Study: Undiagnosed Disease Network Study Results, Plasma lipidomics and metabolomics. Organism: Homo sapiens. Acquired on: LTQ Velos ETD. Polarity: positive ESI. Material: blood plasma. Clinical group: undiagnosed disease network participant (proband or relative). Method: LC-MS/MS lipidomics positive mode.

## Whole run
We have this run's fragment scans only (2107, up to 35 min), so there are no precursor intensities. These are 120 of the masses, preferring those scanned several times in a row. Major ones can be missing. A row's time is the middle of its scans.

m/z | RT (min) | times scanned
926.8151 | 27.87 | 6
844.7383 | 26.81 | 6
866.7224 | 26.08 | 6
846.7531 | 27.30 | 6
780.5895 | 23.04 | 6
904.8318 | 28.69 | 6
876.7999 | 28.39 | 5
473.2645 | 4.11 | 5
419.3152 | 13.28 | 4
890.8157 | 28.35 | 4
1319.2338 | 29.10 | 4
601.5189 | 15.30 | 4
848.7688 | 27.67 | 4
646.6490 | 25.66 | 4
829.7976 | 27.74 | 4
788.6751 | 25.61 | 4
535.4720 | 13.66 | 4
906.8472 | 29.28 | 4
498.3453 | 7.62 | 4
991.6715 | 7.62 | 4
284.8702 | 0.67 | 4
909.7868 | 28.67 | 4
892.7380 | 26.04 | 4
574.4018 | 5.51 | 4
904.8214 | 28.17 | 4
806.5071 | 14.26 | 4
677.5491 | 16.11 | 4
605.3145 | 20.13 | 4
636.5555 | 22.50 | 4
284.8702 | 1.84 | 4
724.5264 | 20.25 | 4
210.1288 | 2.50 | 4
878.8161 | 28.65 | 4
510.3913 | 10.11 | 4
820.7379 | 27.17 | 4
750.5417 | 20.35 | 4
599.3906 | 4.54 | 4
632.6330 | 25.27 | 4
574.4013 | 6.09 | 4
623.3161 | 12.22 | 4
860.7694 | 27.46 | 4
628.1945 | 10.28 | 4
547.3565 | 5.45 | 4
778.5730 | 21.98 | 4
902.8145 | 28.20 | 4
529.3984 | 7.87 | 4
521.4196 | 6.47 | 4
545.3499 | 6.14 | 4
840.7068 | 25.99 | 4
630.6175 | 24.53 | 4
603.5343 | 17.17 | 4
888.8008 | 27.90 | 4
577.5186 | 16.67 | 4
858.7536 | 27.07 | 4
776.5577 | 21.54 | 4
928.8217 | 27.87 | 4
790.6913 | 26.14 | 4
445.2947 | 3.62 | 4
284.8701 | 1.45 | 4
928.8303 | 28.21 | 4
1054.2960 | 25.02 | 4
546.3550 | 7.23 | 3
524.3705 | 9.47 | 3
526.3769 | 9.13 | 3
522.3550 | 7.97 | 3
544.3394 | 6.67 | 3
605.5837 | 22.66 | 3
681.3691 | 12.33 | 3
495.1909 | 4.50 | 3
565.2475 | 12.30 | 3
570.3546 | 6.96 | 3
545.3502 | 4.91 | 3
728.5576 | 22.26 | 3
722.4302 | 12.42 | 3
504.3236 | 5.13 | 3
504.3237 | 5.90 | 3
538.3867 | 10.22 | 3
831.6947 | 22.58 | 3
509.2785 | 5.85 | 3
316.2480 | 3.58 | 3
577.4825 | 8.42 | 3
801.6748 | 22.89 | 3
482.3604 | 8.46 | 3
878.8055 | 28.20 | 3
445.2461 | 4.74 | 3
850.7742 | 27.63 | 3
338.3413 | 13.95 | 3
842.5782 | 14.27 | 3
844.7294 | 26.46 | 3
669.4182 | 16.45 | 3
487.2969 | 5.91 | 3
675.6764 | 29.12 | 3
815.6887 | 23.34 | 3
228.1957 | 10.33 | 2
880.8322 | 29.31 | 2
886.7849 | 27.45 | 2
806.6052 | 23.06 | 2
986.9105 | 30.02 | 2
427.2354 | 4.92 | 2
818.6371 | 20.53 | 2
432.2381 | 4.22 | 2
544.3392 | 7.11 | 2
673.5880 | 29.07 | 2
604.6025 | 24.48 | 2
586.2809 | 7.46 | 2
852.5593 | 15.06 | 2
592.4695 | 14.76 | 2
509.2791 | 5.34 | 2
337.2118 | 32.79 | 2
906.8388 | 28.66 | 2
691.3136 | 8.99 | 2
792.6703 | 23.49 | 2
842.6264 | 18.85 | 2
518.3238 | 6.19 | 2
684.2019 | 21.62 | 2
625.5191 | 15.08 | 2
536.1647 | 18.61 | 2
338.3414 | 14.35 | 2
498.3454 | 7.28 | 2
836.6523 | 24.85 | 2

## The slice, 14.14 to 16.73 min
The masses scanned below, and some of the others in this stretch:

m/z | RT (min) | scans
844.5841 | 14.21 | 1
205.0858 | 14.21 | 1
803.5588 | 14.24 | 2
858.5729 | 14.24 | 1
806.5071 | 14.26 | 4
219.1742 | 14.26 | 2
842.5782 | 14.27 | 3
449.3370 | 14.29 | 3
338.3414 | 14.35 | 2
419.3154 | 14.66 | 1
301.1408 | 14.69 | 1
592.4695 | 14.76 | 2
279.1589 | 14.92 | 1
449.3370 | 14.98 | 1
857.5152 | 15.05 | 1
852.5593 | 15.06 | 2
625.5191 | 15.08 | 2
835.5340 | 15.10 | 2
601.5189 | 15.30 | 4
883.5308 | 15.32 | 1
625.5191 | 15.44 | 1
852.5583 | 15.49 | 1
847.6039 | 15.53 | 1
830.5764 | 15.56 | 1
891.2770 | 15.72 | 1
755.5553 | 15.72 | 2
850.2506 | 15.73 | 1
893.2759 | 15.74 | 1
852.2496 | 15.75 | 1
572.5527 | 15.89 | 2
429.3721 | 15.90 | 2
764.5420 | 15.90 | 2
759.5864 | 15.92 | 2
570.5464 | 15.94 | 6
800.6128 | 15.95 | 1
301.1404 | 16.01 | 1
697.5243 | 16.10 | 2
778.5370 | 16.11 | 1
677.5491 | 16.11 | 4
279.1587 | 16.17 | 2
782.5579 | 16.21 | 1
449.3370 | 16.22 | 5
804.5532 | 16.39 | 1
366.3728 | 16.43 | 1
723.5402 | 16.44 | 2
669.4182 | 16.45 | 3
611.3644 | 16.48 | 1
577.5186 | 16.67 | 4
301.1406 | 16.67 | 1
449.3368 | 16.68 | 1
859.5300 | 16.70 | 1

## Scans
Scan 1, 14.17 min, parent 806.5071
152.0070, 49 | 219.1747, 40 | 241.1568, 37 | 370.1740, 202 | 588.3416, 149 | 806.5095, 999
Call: Tentatively CC(C)Cc1cc(Cn2c(=O)n(Cc3cc(CC(C)C)c(O)c(C(C)(C)C)c3)c(=O)n(Cc3cc(CC(C)C)c(O)c(C(C)(C)C)c3)c2=O)cc(C(C)(C)C)c1O or a related isomer (C48H69N3O6, [M+Na]+). Likely class: Benzene and substituted derivatives.
Peak formulas, by exact mass:
- 152.0070: C3H3N3NaO3+
- 219.1747: C15H23O+
- 241.1568: C15H22NaO+
- 370.1740: C18H25N3NaO4+
- 806.5095: C48H69N3NaO6+ precursor

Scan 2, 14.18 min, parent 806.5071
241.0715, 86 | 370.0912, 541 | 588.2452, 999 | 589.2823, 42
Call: Best ion formula, uncertain: C48H69N3NaO6+. A better scan would help confirm this. Much of the strong signal is not assigned to this ion.

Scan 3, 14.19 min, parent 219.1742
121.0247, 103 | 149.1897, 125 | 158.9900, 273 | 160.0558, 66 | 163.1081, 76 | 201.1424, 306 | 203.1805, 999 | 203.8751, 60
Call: Likely formula C15H22O ([M+H]+, ion C15H23O+).

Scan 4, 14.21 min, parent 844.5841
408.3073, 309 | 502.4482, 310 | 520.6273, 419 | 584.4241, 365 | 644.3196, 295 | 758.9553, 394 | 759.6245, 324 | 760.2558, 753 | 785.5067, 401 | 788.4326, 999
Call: Best ion formula, uncertain: C49H83NO8P+. A better scan would help confirm this. Much of the strong signal is not assigned to this ion.

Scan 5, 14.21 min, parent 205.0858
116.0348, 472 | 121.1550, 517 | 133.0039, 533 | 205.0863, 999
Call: Best ion formula, uncertain: C12H13O3+.

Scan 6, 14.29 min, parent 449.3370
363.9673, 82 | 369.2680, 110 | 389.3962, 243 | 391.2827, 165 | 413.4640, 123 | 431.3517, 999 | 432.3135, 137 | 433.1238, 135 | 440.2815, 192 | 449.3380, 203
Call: Best ion formula, uncertain: C26H45N2O4+. A better scan would help confirm this. Much of the strong signal is not assigned to this ion.

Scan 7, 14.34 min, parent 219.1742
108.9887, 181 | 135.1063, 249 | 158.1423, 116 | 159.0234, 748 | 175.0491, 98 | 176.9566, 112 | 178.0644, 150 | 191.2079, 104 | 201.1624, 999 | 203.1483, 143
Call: Best ion formula, uncertain: C15H23O+. A better scan would help confirm this. Much of the strong signal is not assigned to this ion.

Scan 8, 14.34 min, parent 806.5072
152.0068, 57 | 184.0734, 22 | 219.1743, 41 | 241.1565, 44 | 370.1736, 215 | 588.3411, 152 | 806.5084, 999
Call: Tentatively CC(C)Cc1cc(Cn2c(=O)n(Cc3cc(CC(C)C)c(O)c(C(C)(C)C)c3)c(=O)n(Cc3cc(CC(C)C)c(O)c(C(C)(C)C)c3)c2=O)cc(C(C)(C)C)c1O or a related isomer (C48H69N3O6, [M+Na]+). Likely class: Benzene and substituted derivatives.
Peak formulas, by exact mass:
- 152.0068: C3H3N3NaO3+
- 219.1743: C15H23O+
- 241.1565: C15H22NaO+
- 370.1736: C18H25N3NaO4+
- 588.3411: C33H47N3NaO5+
- 806.5084: C48H69N3NaO6+ precursor

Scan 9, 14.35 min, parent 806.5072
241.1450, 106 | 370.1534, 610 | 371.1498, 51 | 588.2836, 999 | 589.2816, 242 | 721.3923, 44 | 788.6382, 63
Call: Likely formula C48H69N3O6 ([M+Na]+, ion C48H69N3NaO6+). Likely class: Benzene and substituted derivatives. A better scan would help confirm this.
Peak formulas, by exact mass:
- 370.1534: C21H21N3NaO2+
- 371.1498: C21H23O6+

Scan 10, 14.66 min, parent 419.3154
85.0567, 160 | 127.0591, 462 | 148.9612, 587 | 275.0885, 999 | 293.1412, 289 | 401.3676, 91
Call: Ion formula C26H43O4+; adduct and structure open. A better scan would help confirm this. Much of the strong signal is not assigned to this ion.

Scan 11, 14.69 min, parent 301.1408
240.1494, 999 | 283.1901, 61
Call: Best ion formula, uncertain: C16H22NaO4+.
Ranked candidates for C16H22O4 [M+Na]+:
- Dibutyl phthalate, CCCCOC(=O)c1ccccc1C(=O)OCCCC (0.09)
- MEHP, CCCCC(CC)COC(=O)c1ccccc1C(=O)O (0.04)
- not listed (0.87)
Peak formulas, by exact mass:
- 240.1494: C15H21NaO+•

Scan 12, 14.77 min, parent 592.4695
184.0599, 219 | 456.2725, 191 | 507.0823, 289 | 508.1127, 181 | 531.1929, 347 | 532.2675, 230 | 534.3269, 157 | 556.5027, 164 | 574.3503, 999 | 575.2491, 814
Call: Ion formula C32H67NO6P+; adduct and structure open. A better scan would help confirm this. Much of the strong signal is not assigned to this ion.

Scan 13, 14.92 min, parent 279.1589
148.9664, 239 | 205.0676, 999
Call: Best ion formula, uncertain: C16H23O4+. Much of the strong signal is not assigned to this ion.

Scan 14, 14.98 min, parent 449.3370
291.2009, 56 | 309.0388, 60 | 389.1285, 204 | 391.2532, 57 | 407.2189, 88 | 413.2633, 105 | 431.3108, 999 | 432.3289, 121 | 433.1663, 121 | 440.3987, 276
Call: Best ion formula, uncertain: C26H45N2O4+. A better scan would help confirm this. Much of the strong signal is not assigned to this ion.

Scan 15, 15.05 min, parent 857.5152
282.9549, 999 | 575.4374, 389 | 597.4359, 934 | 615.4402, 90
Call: Best ion formula, uncertain: C43H79NaO13P+. A better scan would help confirm this.

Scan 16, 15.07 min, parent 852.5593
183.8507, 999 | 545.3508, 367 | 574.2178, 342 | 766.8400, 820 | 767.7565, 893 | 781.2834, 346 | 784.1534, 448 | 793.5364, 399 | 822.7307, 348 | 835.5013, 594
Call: Best ion formula, uncertain: C43H83NO13P+. This ion alone may not settle the call.

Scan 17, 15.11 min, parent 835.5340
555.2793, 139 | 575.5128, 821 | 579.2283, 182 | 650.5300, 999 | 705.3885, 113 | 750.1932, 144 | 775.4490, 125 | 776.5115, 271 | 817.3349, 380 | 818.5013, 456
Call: Best ion formula, uncertain: C43H80O13P+. A better scan would help confirm this.

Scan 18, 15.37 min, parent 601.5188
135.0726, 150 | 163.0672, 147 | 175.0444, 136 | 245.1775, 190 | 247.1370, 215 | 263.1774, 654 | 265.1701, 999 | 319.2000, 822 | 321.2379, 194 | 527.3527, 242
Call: Best ion formula, uncertain: C39H69O4+. A better scan would help confirm this. Much of the strong signal is not assigned to this ion.

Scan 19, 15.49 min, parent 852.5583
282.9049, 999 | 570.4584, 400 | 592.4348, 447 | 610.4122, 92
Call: Best ion formula, uncertain: C43H83NO13P+. This ion alone may not settle the call. Much of the strong signal is not assigned to this ion.

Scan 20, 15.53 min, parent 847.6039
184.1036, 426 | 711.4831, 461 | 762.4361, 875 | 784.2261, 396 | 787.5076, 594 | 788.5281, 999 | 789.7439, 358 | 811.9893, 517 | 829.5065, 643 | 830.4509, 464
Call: Best ion formula, uncertain: C48H83N2O10+. Much of the strong signal is not assigned to this ion.

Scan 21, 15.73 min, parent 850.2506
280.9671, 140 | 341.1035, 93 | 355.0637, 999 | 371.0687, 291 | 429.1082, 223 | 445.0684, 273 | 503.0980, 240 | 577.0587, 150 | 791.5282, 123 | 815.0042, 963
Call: Reads as siloxane background ion. A better scan would help confirm this.

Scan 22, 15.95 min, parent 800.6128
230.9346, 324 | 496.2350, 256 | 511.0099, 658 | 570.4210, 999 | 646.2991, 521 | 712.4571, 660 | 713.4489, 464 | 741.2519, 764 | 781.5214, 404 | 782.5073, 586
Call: Best ion formula, uncertain: C45H87NO8P+. A better scan would help confirm this. Much of the strong signal is not assigned to this ion.

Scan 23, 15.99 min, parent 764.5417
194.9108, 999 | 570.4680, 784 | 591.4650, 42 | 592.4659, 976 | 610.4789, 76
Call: Best ion formula, uncertain: C40H79NO10P+. A better scan would help confirm this.

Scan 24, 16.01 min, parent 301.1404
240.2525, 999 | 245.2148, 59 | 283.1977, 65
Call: Ion formula C16H22NaO4+; adduct and structure open. This ion alone may not settle the call. Much of the strong signal is not assigned to this ion.

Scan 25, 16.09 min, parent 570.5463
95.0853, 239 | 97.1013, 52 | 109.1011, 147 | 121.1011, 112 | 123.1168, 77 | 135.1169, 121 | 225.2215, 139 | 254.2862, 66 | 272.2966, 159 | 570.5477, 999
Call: Small ions: 135.1169 C10H15+, 123.1168 C9H15+, 121.1011 C9H13+, 109.1011 C8H13+, 97.1013 C7H13+, 95.0853 C7H11+.

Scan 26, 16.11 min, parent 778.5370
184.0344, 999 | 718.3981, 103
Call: Best ion formula, uncertain: C44H77NO8P+. A better scan would help confirm this.

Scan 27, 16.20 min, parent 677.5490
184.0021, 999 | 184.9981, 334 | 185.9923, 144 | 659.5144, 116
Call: Best ion formula, uncertain: C37H76N2O6P+. What was isolated is the M+2 isotope of that ion.

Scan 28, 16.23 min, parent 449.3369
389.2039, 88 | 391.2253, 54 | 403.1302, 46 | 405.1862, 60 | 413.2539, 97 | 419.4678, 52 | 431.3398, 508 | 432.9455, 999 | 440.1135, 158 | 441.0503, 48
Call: Best ion formula, uncertain: C26H45N2O4+. A better scan would help confirm this. Much of the strong signal is not assigned to this ion.

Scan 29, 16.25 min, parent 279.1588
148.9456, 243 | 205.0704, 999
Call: Best ion formula, uncertain: C16H23O4+. Much of the strong signal is not assigned to this ion.

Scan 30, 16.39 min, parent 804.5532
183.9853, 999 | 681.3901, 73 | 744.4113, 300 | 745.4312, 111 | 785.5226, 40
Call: Best ion formula, uncertain: C46H79NO8P+. A better scan would help confirm this. Much of the strong signal is not assigned to this ion.

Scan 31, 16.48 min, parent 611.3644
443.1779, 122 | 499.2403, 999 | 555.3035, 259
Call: Best ion formula, uncertain: C40H52O3P+. Likely class: Benzene and substituted derivatives.
Ranked candidates for C40H51O3P [M+H]+:
- CC(C)(C)c1ccc(OP(Oc2ccc(-c3ccccc3)cc2)Oc2ccc(C(C)(C)C)cc2C(C)(C)C)c(C(C)(C)C)c1 (in silico) (0.10)
- not listed (0.90)
Peak formulas, by exact mass:
- 443.1779: C28H28O3P+ loss of C12H24
- 499.2403: C32H36O3P+ loss of C8H16
- 555.3035: C36H44O3P+ loss of C4H8

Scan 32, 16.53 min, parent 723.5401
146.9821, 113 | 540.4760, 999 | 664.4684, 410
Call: Tentatively the lipid SM 34:2;O2 (C39H77N2O6P, [M+Na]+).
Peak formulas, by exact mass:
- 146.9821: C2H5NaO4P+
- 540.4760: C34H63NNaO2+ loss of C5H14NO4P
- 664.4684: C36H68NNaO6P+ loss of C3H9N

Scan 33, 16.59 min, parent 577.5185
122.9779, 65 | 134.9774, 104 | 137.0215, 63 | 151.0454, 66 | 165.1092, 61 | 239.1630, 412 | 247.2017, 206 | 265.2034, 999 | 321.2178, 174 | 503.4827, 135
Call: Ion formula C37H69O4+; adduct and structure open. A better scan would help confirm this. Much of the strong signal is not assigned to this ion.

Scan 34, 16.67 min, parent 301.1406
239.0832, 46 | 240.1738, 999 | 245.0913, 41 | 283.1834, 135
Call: Best ion formula, uncertain: C16H22NaO4+. A better scan would help confirm this. Much of the strong signal is not assigned to this ion.

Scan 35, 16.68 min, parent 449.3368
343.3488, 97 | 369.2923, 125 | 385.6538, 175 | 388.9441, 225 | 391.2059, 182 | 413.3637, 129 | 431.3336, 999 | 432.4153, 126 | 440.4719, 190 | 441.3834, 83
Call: Best ion formula, uncertain: C26H45N2O4+. Much of the strong signal is not assigned to this ion.

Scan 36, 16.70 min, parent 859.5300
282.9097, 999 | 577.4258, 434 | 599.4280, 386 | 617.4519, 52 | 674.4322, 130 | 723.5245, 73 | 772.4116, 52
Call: Likely formula C43H81O13P ([M+Na]+, ion C43H81NaO13P+). Likely class: Glycerophospholipids. A better scan would help confirm this.
Peak formulas, by exact mass:
- 617.4519: C32H67NaO7P+

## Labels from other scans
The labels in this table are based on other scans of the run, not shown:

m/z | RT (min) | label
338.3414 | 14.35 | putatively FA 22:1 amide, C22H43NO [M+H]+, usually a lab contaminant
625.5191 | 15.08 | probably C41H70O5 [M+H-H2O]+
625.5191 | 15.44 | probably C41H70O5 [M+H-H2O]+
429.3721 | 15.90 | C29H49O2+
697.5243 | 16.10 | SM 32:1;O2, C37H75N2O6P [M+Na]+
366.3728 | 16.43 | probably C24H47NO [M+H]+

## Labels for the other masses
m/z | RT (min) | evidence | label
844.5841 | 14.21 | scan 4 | tentatively C49H83NO8P+ (the spectrum may be mixed)
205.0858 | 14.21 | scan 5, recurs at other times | tentatively C12H13O3+ (perhaps background, or a peak's tail)
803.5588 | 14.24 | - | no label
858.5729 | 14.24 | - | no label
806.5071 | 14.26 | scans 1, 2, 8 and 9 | tentatively CC(C)Cc1cc(Cn2c(=O)n(Cc3cc(CC(C)C)c(O)c(C(C)(C)C)c3)c(=O)n(Cc3cc(CC(C)C)c(O)c(C(C)(C)C)c3)c2=O)cc(C(C)(C)C)c1O or an isomer, C48H69N3O6 [M+Na]+, usually a lab contaminant
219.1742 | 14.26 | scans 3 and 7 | probably C15H22O [M+H]+
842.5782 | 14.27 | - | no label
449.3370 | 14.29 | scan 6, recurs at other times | tentatively C26H45N2O4+ (the spectrum may be mixed) (perhaps background, or a peak's tail)
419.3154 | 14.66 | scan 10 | probably C26H43O4+ (the spectrum may be mixed)
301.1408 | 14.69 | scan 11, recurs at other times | tentatively C16H22NaO4+ (perhaps background, or a peak's tail)
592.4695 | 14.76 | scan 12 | probably C32H67NO6P+ (the spectrum may be mixed)
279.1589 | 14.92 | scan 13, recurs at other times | tentatively C16H23O4+ (the spectrum may be mixed) (perhaps background, or a peak's tail)
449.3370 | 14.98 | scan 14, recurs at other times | tentatively C26H45N2O4+ (the spectrum may be mixed) (perhaps background, or a peak's tail)
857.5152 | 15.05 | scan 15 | tentatively C43H79NaO13P+
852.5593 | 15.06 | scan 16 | tentatively C43H83NO13P+
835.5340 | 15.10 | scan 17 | tentatively C43H80O13P+
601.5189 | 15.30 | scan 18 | tentatively C39H69O4+ (the spectrum may be mixed)
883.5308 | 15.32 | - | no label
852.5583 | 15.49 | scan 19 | tentatively C43H83NO13P+ (the spectrum may be mixed)
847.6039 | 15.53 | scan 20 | tentatively C48H83N2O10+ (the spectrum may be mixed)
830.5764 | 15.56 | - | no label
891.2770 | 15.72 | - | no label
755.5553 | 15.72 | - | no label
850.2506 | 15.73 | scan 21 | probably a siloxane background ion
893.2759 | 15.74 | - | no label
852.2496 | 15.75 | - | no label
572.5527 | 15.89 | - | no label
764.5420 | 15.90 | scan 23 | tentatively C40H79NO10P+
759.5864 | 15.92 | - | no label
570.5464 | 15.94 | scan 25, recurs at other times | no label (perhaps background, or a peak's tail)
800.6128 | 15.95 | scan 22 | tentatively C45H87NO8P+ (the spectrum may be mixed)
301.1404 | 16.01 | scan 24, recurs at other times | probably C16H22NaO4+ (the spectrum may be mixed) (perhaps background, or a peak's tail)
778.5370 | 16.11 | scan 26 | tentatively C44H77NO8P+
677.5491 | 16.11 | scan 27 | perhaps an isotope peak of C37H76N2O6P+
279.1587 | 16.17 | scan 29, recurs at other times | tentatively C16H23O4+ (the spectrum may be mixed) (perhaps background, or a peak's tail)
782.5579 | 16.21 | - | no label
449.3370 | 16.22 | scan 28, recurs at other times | tentatively C26H45N2O4+ (the spectrum may be mixed) (perhaps background, or a peak's tail)
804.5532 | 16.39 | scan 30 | tentatively C46H79NO8P+ (the spectrum may be mixed)
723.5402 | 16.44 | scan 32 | tentatively SM 34:2;O2, C39H77N2O6P [M+Na]+
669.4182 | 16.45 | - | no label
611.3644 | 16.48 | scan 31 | tentatively C40H52O3P+
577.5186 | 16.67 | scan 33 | probably C37H69O4+ (the spectrum may be mixed)
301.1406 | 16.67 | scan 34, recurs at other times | tentatively C16H22NaO4+ (the spectrum may be mixed) (perhaps background, or a peak's tail)
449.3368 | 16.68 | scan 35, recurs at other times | tentatively C26H45N2O4+ (the spectrum may be mixed) (perhaps background, or a peak's tail)
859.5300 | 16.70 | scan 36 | probably C43H81O13P [M+Na]+